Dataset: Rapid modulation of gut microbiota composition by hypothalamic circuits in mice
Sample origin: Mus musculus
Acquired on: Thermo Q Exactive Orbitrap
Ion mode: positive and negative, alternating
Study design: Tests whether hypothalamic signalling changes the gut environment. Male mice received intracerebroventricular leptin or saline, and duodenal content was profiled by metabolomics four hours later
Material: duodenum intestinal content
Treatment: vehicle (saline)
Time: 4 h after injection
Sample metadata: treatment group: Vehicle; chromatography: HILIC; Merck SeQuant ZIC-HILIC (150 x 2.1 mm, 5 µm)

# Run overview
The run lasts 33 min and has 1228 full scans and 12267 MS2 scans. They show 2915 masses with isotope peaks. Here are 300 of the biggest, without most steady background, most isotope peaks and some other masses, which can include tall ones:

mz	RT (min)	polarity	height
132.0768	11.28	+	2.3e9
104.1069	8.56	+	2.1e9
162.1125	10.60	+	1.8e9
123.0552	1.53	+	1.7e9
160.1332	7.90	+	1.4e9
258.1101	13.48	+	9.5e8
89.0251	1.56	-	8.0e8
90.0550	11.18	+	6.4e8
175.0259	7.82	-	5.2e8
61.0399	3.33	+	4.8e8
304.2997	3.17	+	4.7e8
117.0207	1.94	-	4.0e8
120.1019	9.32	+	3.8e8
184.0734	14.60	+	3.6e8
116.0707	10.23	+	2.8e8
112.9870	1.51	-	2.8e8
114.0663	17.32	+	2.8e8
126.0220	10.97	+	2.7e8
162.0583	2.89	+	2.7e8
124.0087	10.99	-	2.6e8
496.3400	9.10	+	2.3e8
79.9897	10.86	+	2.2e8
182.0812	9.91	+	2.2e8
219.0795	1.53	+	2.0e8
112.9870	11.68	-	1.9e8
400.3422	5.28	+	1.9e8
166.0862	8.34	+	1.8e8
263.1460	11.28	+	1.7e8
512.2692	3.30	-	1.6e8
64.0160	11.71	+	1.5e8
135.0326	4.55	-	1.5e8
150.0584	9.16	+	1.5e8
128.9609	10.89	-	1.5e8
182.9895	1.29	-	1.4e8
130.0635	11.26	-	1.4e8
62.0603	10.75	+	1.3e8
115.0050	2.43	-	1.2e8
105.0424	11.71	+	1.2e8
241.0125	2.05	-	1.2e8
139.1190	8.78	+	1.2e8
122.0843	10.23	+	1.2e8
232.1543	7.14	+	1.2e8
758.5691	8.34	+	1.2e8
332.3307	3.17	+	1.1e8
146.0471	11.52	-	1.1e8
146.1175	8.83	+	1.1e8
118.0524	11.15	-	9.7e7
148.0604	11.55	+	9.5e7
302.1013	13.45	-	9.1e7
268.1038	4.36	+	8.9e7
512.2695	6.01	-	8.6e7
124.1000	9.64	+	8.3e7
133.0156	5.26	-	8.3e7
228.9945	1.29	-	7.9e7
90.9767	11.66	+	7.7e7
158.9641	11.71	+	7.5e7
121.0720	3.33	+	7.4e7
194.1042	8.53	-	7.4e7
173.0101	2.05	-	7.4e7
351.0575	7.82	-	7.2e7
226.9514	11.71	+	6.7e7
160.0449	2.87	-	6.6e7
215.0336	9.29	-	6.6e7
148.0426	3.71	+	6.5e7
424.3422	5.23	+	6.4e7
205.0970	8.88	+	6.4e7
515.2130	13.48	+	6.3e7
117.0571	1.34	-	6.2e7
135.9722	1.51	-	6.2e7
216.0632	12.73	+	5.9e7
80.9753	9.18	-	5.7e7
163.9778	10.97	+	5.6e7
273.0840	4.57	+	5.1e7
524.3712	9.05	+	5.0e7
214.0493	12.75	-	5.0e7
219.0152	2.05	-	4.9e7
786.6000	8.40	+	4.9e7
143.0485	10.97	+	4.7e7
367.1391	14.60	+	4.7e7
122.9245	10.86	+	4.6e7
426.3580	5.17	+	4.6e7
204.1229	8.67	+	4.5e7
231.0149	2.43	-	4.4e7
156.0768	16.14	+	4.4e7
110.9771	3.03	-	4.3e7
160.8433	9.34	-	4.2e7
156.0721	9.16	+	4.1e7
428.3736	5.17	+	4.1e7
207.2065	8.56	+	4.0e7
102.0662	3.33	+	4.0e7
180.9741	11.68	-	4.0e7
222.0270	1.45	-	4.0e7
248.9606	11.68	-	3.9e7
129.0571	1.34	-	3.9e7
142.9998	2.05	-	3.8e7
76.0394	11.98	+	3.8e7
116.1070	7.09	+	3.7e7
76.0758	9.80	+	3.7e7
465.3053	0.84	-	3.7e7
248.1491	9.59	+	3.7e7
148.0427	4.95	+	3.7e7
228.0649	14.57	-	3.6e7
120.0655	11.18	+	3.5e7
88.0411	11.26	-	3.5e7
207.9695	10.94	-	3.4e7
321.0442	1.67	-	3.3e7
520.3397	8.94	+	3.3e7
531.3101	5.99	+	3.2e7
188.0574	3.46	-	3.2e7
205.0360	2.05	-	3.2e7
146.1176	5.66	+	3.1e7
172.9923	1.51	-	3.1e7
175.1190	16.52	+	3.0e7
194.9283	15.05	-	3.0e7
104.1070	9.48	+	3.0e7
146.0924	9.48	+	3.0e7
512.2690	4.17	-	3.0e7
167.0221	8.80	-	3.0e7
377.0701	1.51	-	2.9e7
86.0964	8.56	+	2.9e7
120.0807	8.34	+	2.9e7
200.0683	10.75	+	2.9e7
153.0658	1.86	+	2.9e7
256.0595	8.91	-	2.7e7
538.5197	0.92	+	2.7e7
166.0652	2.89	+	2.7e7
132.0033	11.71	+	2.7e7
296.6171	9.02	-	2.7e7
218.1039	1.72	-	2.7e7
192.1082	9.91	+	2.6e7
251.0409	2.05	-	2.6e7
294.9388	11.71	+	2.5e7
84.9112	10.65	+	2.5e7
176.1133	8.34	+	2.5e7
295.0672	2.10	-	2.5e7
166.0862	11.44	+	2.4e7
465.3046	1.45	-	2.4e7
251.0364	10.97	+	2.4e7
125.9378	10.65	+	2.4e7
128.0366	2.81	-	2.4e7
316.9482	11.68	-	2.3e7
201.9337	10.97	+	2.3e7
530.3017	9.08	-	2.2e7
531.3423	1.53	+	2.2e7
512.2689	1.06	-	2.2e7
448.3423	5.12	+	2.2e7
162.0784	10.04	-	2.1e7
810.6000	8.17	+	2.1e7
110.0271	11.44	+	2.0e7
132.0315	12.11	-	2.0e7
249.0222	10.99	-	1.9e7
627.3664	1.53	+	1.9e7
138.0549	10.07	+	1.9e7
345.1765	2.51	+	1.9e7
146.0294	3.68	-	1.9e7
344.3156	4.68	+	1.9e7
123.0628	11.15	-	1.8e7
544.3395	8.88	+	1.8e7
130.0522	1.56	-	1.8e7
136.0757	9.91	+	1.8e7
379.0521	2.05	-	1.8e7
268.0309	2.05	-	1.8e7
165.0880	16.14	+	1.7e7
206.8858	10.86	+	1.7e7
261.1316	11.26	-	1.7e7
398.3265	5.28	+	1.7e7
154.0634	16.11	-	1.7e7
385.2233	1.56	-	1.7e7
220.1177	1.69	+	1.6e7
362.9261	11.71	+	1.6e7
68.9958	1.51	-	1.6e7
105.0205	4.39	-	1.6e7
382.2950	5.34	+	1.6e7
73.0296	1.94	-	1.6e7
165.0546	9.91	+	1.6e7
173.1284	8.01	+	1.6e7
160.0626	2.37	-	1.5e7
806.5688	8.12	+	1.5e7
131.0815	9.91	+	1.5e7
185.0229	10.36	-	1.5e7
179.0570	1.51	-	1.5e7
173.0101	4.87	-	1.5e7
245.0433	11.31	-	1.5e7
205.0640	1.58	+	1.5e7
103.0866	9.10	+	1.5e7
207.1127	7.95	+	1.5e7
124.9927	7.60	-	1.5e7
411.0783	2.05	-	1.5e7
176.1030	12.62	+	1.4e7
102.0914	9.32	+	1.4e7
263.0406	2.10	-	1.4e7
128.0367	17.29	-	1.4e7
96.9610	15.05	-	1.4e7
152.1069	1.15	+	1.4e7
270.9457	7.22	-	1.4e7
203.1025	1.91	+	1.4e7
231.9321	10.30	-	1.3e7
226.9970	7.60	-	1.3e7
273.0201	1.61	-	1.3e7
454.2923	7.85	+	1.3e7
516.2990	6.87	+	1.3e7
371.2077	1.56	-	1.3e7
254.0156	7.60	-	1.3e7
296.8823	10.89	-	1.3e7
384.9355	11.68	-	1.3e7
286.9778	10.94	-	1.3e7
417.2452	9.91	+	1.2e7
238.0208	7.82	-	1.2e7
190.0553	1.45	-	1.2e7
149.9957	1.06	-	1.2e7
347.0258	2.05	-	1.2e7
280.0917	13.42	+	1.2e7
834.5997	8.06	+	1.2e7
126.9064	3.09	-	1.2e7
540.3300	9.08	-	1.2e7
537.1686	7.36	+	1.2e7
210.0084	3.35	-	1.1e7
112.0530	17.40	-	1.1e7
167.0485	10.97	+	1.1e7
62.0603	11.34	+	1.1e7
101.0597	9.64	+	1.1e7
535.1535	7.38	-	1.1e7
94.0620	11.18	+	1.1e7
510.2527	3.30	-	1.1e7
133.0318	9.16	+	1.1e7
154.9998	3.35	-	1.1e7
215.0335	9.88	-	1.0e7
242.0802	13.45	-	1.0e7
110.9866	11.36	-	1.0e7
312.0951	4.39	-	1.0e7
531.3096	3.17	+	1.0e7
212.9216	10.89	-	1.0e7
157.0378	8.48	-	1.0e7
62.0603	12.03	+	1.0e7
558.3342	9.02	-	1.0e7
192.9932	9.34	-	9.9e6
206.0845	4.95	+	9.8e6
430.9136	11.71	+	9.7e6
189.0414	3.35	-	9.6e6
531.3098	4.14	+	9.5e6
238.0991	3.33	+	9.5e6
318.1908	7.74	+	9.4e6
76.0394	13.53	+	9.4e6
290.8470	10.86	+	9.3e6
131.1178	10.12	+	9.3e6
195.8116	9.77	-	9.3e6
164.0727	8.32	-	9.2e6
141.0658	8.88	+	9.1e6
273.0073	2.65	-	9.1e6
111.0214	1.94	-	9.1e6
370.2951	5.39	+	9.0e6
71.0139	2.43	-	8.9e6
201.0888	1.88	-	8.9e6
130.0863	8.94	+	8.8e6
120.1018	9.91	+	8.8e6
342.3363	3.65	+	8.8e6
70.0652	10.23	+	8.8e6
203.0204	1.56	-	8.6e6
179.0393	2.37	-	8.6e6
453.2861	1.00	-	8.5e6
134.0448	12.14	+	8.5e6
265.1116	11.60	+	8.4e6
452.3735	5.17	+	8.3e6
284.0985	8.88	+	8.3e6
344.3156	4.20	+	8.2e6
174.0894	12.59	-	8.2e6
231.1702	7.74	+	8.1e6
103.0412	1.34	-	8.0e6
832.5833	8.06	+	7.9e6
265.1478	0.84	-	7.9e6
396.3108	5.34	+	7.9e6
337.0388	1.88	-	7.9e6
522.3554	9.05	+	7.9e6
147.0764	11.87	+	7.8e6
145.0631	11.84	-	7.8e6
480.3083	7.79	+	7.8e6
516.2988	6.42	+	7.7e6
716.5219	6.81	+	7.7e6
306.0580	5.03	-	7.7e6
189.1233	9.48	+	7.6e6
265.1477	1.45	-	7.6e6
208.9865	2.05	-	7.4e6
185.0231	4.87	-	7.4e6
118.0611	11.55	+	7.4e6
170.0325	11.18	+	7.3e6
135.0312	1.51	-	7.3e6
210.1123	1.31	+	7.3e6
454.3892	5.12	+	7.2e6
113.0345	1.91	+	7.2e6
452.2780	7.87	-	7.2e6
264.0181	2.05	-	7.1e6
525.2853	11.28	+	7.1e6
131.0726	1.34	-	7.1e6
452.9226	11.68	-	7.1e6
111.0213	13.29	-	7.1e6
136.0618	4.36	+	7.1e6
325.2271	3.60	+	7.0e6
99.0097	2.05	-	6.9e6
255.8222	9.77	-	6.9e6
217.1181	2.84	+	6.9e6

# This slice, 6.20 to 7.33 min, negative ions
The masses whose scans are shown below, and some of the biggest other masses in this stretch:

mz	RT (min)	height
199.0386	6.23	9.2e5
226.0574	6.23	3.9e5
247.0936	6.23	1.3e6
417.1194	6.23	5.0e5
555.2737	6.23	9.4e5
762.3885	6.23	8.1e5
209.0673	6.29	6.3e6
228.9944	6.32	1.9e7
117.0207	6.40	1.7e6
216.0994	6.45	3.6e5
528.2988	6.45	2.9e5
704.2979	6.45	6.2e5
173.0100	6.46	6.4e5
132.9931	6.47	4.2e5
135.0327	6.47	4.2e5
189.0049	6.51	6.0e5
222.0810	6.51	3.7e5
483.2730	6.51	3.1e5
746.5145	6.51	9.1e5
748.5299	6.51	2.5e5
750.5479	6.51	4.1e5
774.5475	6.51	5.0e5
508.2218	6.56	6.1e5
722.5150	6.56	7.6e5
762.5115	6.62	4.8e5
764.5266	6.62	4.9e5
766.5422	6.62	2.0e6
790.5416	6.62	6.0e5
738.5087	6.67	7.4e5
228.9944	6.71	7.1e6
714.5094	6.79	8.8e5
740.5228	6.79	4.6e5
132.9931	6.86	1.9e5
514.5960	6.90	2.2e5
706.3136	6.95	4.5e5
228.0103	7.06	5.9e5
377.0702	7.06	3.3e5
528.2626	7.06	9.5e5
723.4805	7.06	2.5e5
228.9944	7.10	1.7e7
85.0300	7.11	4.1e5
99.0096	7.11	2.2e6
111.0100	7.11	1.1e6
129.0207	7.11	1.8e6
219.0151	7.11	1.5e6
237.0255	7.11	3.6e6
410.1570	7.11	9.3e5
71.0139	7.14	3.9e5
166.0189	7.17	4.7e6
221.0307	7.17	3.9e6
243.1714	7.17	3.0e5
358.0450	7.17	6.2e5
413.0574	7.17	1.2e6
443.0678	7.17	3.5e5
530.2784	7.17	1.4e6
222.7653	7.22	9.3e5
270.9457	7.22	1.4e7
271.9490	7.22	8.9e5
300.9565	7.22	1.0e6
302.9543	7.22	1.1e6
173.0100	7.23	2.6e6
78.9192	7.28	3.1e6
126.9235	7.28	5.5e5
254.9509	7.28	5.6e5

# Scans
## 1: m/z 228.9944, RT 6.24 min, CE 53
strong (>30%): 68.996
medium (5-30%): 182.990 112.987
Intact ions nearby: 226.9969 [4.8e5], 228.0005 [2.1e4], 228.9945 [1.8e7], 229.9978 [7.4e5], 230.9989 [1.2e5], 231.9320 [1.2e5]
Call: Best ion formula, uncertain: C4H3F6O4-. Estimated probability 0.84.
Assigned peaks: m/z 68.996 CF3-; m/z 182.990 C3HF6O2-

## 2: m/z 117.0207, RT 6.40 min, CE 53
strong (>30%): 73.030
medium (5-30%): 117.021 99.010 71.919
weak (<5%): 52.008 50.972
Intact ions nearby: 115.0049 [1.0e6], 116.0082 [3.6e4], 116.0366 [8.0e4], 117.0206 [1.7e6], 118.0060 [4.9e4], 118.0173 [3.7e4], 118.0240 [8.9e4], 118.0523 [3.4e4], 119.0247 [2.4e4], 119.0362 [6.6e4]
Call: Neutral losses: H2O to 99.010. Small ions: 73.030 C3H5O2-. No formula scored well. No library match.

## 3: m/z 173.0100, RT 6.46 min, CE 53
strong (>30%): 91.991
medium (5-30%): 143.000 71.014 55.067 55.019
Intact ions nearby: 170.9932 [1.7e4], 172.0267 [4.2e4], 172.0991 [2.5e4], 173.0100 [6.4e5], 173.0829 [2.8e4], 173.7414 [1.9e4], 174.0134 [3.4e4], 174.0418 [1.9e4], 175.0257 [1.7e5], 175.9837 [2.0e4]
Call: Neutral losses: CH2O to 143.000. Small ions: 71.014 C3H3O2-, 55.019 C3H3O-. No formula scored well. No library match.

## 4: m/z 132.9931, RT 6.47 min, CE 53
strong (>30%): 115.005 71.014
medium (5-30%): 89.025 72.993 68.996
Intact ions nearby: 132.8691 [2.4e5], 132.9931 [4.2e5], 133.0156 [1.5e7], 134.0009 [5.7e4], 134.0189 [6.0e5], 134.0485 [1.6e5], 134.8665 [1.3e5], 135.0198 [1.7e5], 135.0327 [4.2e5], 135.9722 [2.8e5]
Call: Small ions: 71.014 C3H3O2-. No formula scored well. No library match. The spectrum may be mixed.

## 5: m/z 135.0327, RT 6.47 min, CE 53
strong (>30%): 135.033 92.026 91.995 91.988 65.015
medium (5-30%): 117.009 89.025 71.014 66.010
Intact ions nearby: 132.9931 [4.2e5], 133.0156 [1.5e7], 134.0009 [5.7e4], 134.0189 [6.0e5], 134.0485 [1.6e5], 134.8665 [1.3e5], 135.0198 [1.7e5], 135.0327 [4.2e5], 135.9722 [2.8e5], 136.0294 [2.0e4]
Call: Neutral losses: HNCO to 92.026. No formula scored well. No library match.

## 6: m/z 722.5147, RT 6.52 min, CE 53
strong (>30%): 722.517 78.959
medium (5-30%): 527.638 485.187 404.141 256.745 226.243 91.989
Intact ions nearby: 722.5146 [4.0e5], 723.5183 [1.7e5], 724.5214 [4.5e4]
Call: Candidate ion formulas, none certain: C41H73NO7P- 0.10. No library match.

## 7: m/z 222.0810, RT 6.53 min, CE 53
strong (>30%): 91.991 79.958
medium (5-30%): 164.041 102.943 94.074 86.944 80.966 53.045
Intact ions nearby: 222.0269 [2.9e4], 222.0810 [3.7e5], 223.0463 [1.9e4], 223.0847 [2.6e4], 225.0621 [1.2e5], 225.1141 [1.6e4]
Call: Likely calcium adduct ion: CaC10H16NO2-. This scan alone may not settle the call. Estimated probability 0.72.

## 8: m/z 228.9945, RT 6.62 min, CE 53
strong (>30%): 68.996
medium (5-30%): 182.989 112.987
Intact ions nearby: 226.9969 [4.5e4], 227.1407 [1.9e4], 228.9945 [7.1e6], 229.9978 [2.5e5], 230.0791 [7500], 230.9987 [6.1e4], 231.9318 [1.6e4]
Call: Best ion formula, uncertain: C4H3F6O4-. Estimated probability 0.84.
Assigned peaks: m/z 68.996 CF3-; m/z 182.989 C3HF6O2-

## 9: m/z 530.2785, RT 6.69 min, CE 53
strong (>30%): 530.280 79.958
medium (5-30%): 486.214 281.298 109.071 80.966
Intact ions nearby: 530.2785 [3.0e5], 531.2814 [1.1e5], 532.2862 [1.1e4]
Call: Likely formula C26H45NO8S ([M-H]-, ion C26H44NO8S-). This scan alone may not settle the call. Estimated probability 0.77.
Assigned peaks: m/z 80.966 HO3S-; m/z 530.280 precursor

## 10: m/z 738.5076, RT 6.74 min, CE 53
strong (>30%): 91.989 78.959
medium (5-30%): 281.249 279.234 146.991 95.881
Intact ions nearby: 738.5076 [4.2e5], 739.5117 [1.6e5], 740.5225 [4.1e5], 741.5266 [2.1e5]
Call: Best ion formula, uncertain: C41H73NO8P-. This scan alone may not settle the call. Estimated probability 0.81.
Assigned peaks: m/z 78.959 O3P-; m/z 279.234 C18H31O2-; m/z 281.249 C18H33O2-

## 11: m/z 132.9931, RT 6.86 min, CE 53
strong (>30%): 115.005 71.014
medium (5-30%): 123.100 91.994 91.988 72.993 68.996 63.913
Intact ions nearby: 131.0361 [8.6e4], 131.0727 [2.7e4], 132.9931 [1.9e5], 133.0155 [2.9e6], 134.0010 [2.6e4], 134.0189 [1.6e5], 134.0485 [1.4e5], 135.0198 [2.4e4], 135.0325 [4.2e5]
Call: Small ions: 71.014 C3H3O2-. No formula scored well. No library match. The spectrum may be mixed.

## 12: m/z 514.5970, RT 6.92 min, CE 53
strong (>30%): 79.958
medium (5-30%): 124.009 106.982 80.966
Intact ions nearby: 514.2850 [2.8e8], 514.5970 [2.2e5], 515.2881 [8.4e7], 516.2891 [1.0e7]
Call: Reads as inorganic or metal-containing ion. Estimated probability 0.80. The spectrum may be mixed.

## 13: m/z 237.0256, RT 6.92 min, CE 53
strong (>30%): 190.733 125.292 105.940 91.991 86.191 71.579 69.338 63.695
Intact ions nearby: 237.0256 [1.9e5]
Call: Best ion formula, uncertain: C7H9O9-. This ion alone may not settle the call. Some main peaks are unassigned, so the spectrum may be mixed.

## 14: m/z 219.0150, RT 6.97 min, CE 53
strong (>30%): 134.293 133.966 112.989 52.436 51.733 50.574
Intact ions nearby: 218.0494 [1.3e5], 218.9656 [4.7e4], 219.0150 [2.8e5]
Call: Best ion formula, uncertain: C7H7O8-. This ion alone may not settle the call. Some main peaks are unassigned, so the spectrum may be mixed.

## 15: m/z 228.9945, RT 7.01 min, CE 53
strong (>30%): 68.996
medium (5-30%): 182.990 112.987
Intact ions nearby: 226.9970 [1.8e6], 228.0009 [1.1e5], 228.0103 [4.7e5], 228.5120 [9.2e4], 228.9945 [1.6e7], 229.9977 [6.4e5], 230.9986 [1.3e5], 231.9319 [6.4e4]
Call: Best ion formula, uncertain: C4H3F6O4-. Estimated probability 0.84.
Assigned peaks: m/z 68.996 CF3-; m/z 182.990 C3HF6O2-

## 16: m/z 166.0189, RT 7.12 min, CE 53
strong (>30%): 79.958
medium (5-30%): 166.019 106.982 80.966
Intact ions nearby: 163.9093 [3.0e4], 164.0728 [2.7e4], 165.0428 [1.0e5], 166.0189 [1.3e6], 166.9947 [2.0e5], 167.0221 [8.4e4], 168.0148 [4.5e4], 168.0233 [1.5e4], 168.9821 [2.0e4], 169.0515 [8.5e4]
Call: Reads as inorganic or metal-containing ion. Estimated probability 0.80.

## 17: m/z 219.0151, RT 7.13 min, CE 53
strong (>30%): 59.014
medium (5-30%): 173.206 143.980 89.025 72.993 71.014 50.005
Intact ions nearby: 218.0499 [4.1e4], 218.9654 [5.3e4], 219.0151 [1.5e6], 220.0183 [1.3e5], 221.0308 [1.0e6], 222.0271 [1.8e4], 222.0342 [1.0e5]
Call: Best ion formula, uncertain: C7H7O8-. This ion alone may not settle the call. Estimated probability 0.55.
Assigned peaks: m/z 59.014 C2H3O2-; m/z 71.014 C3H3O2-; m/z 72.993 C2HO3-; m/z 89.025 C3H5O3-

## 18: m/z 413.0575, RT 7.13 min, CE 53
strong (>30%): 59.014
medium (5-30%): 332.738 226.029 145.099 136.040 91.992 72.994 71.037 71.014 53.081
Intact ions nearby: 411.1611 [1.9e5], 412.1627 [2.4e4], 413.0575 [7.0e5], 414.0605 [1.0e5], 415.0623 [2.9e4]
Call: Small ions: 72.994 C2HO3-, 71.014 C3H3O2-, 59.014 C2H3O2-. No formula scored well. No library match.

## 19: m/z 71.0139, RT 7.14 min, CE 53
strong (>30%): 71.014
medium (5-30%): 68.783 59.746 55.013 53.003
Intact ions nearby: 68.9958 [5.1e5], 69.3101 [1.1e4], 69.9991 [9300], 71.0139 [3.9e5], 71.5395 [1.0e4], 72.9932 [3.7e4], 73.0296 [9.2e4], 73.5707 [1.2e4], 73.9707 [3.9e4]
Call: Best ion formula, uncertain: C3H3O2-. May be an in-source fragment.

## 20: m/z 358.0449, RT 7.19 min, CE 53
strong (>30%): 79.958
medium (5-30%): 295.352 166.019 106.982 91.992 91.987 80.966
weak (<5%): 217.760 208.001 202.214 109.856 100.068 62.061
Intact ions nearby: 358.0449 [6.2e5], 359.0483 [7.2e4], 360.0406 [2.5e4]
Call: Reads as inorganic or metal-containing ion. Estimated probability 0.80.

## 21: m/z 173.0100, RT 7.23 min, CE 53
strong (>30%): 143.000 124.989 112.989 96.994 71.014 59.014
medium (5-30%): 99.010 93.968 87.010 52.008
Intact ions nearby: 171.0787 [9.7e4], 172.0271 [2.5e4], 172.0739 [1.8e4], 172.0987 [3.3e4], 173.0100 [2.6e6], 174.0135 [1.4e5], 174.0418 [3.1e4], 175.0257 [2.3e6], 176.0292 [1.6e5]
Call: Neutral losses: CH2O to 143.000, C2H4O2 to 112.989, C2H2O3 to 99.010, C3H2O3 to 87.010. Small ions: 71.014 C3H3O2-, 59.014 C2H3O2-. No formula scored well. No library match.

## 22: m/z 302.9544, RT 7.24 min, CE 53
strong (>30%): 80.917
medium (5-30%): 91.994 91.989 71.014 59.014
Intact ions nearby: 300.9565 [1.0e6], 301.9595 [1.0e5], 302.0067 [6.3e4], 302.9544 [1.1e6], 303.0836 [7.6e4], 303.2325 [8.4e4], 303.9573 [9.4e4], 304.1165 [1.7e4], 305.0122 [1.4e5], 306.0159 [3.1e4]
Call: Small ions: 71.014 C3H3O2-, 59.014 C2H3O2-. No formula scored well. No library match.

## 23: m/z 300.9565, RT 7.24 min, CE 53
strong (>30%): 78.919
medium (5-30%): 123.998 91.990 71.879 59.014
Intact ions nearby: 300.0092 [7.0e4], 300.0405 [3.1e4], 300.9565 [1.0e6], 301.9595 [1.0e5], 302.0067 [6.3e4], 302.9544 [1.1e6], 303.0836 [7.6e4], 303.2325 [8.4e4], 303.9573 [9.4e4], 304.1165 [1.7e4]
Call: Small ions: 59.014 C2H3O2-. Candidate ion formulas, none certain: C7H10BrO8- 0.10. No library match.

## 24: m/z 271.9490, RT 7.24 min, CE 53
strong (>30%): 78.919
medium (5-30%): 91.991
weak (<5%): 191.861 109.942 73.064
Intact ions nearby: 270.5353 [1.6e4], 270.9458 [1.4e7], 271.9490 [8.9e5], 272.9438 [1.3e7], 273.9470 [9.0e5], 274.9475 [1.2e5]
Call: Reads as inorganic or metal-containing ion. Estimated probability 0.65.

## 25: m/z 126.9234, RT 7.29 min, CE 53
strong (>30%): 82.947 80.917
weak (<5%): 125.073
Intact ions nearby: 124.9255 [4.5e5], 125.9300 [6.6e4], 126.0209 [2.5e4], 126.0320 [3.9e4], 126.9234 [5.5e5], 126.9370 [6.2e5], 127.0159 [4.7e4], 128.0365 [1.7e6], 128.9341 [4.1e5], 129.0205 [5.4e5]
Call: Reads as inorganic or metal-containing ion. Estimated probability 0.65. The spectrum may be mixed.

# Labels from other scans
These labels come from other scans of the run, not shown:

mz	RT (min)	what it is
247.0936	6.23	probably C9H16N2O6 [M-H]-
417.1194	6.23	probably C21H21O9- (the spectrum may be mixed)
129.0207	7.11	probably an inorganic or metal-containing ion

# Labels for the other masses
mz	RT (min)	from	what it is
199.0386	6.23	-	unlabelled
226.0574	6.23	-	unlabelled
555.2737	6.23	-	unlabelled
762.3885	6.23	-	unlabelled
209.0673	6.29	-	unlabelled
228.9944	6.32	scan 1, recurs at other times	tentatively C4H3F6O4- (perhaps background, or a peak's tail)
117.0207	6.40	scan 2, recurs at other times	unlabelled (perhaps background, or a peak's tail)
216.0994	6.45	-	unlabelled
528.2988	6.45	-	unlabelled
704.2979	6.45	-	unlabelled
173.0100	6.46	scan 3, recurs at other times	unlabelled (perhaps background, or a peak's tail)
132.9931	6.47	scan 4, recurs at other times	unlabelled (perhaps background, or a peak's tail)
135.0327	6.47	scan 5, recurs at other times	unlabelled (perhaps background, or a peak's tail)
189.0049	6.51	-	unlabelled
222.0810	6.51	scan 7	probably a calcium adduct ion
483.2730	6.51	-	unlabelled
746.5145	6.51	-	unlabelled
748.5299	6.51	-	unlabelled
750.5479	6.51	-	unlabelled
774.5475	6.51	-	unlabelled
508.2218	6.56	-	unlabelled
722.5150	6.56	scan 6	unlabelled
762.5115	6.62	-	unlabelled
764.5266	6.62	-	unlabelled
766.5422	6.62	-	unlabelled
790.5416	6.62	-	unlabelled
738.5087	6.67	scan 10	tentatively C41H73NO8P-
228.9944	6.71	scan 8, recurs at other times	tentatively C4H3F6O4- (perhaps background, or a peak's tail)
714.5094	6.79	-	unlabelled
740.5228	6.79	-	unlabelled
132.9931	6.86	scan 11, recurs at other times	unlabelled (perhaps background, or a peak's tail)
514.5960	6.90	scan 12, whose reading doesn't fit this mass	unlabelled
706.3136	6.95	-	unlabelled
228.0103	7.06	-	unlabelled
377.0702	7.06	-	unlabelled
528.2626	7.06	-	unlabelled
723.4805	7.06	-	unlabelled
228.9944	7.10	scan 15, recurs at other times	tentatively C4H3F6O4- (perhaps background, or a peak's tail)
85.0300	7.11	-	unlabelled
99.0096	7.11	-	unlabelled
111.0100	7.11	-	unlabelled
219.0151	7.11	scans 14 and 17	tentatively C7H7O8- (the spectrum may be mixed)
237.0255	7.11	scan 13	tentatively C7H9O9- (the spectrum may be mixed)
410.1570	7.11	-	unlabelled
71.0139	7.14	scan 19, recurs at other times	tentatively C3H3O2- (perhaps background, or a peak's tail)
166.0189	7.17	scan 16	probably an inorganic or metal-containing ion
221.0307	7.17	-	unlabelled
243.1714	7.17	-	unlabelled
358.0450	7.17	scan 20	probably an inorganic or metal-containing ion
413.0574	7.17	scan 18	unlabelled
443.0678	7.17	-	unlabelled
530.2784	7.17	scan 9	probably C26H45NO8S [M-H]-
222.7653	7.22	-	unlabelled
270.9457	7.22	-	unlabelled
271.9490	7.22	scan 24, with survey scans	probably an isotope peak of 270.9457
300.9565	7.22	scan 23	unlabelled
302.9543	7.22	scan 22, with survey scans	probably an isotope peak of 300.9565
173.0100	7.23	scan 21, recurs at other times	unlabelled (perhaps background, or a peak's tail)
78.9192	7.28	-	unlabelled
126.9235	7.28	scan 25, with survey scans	probably an isotope peak of 124.9255
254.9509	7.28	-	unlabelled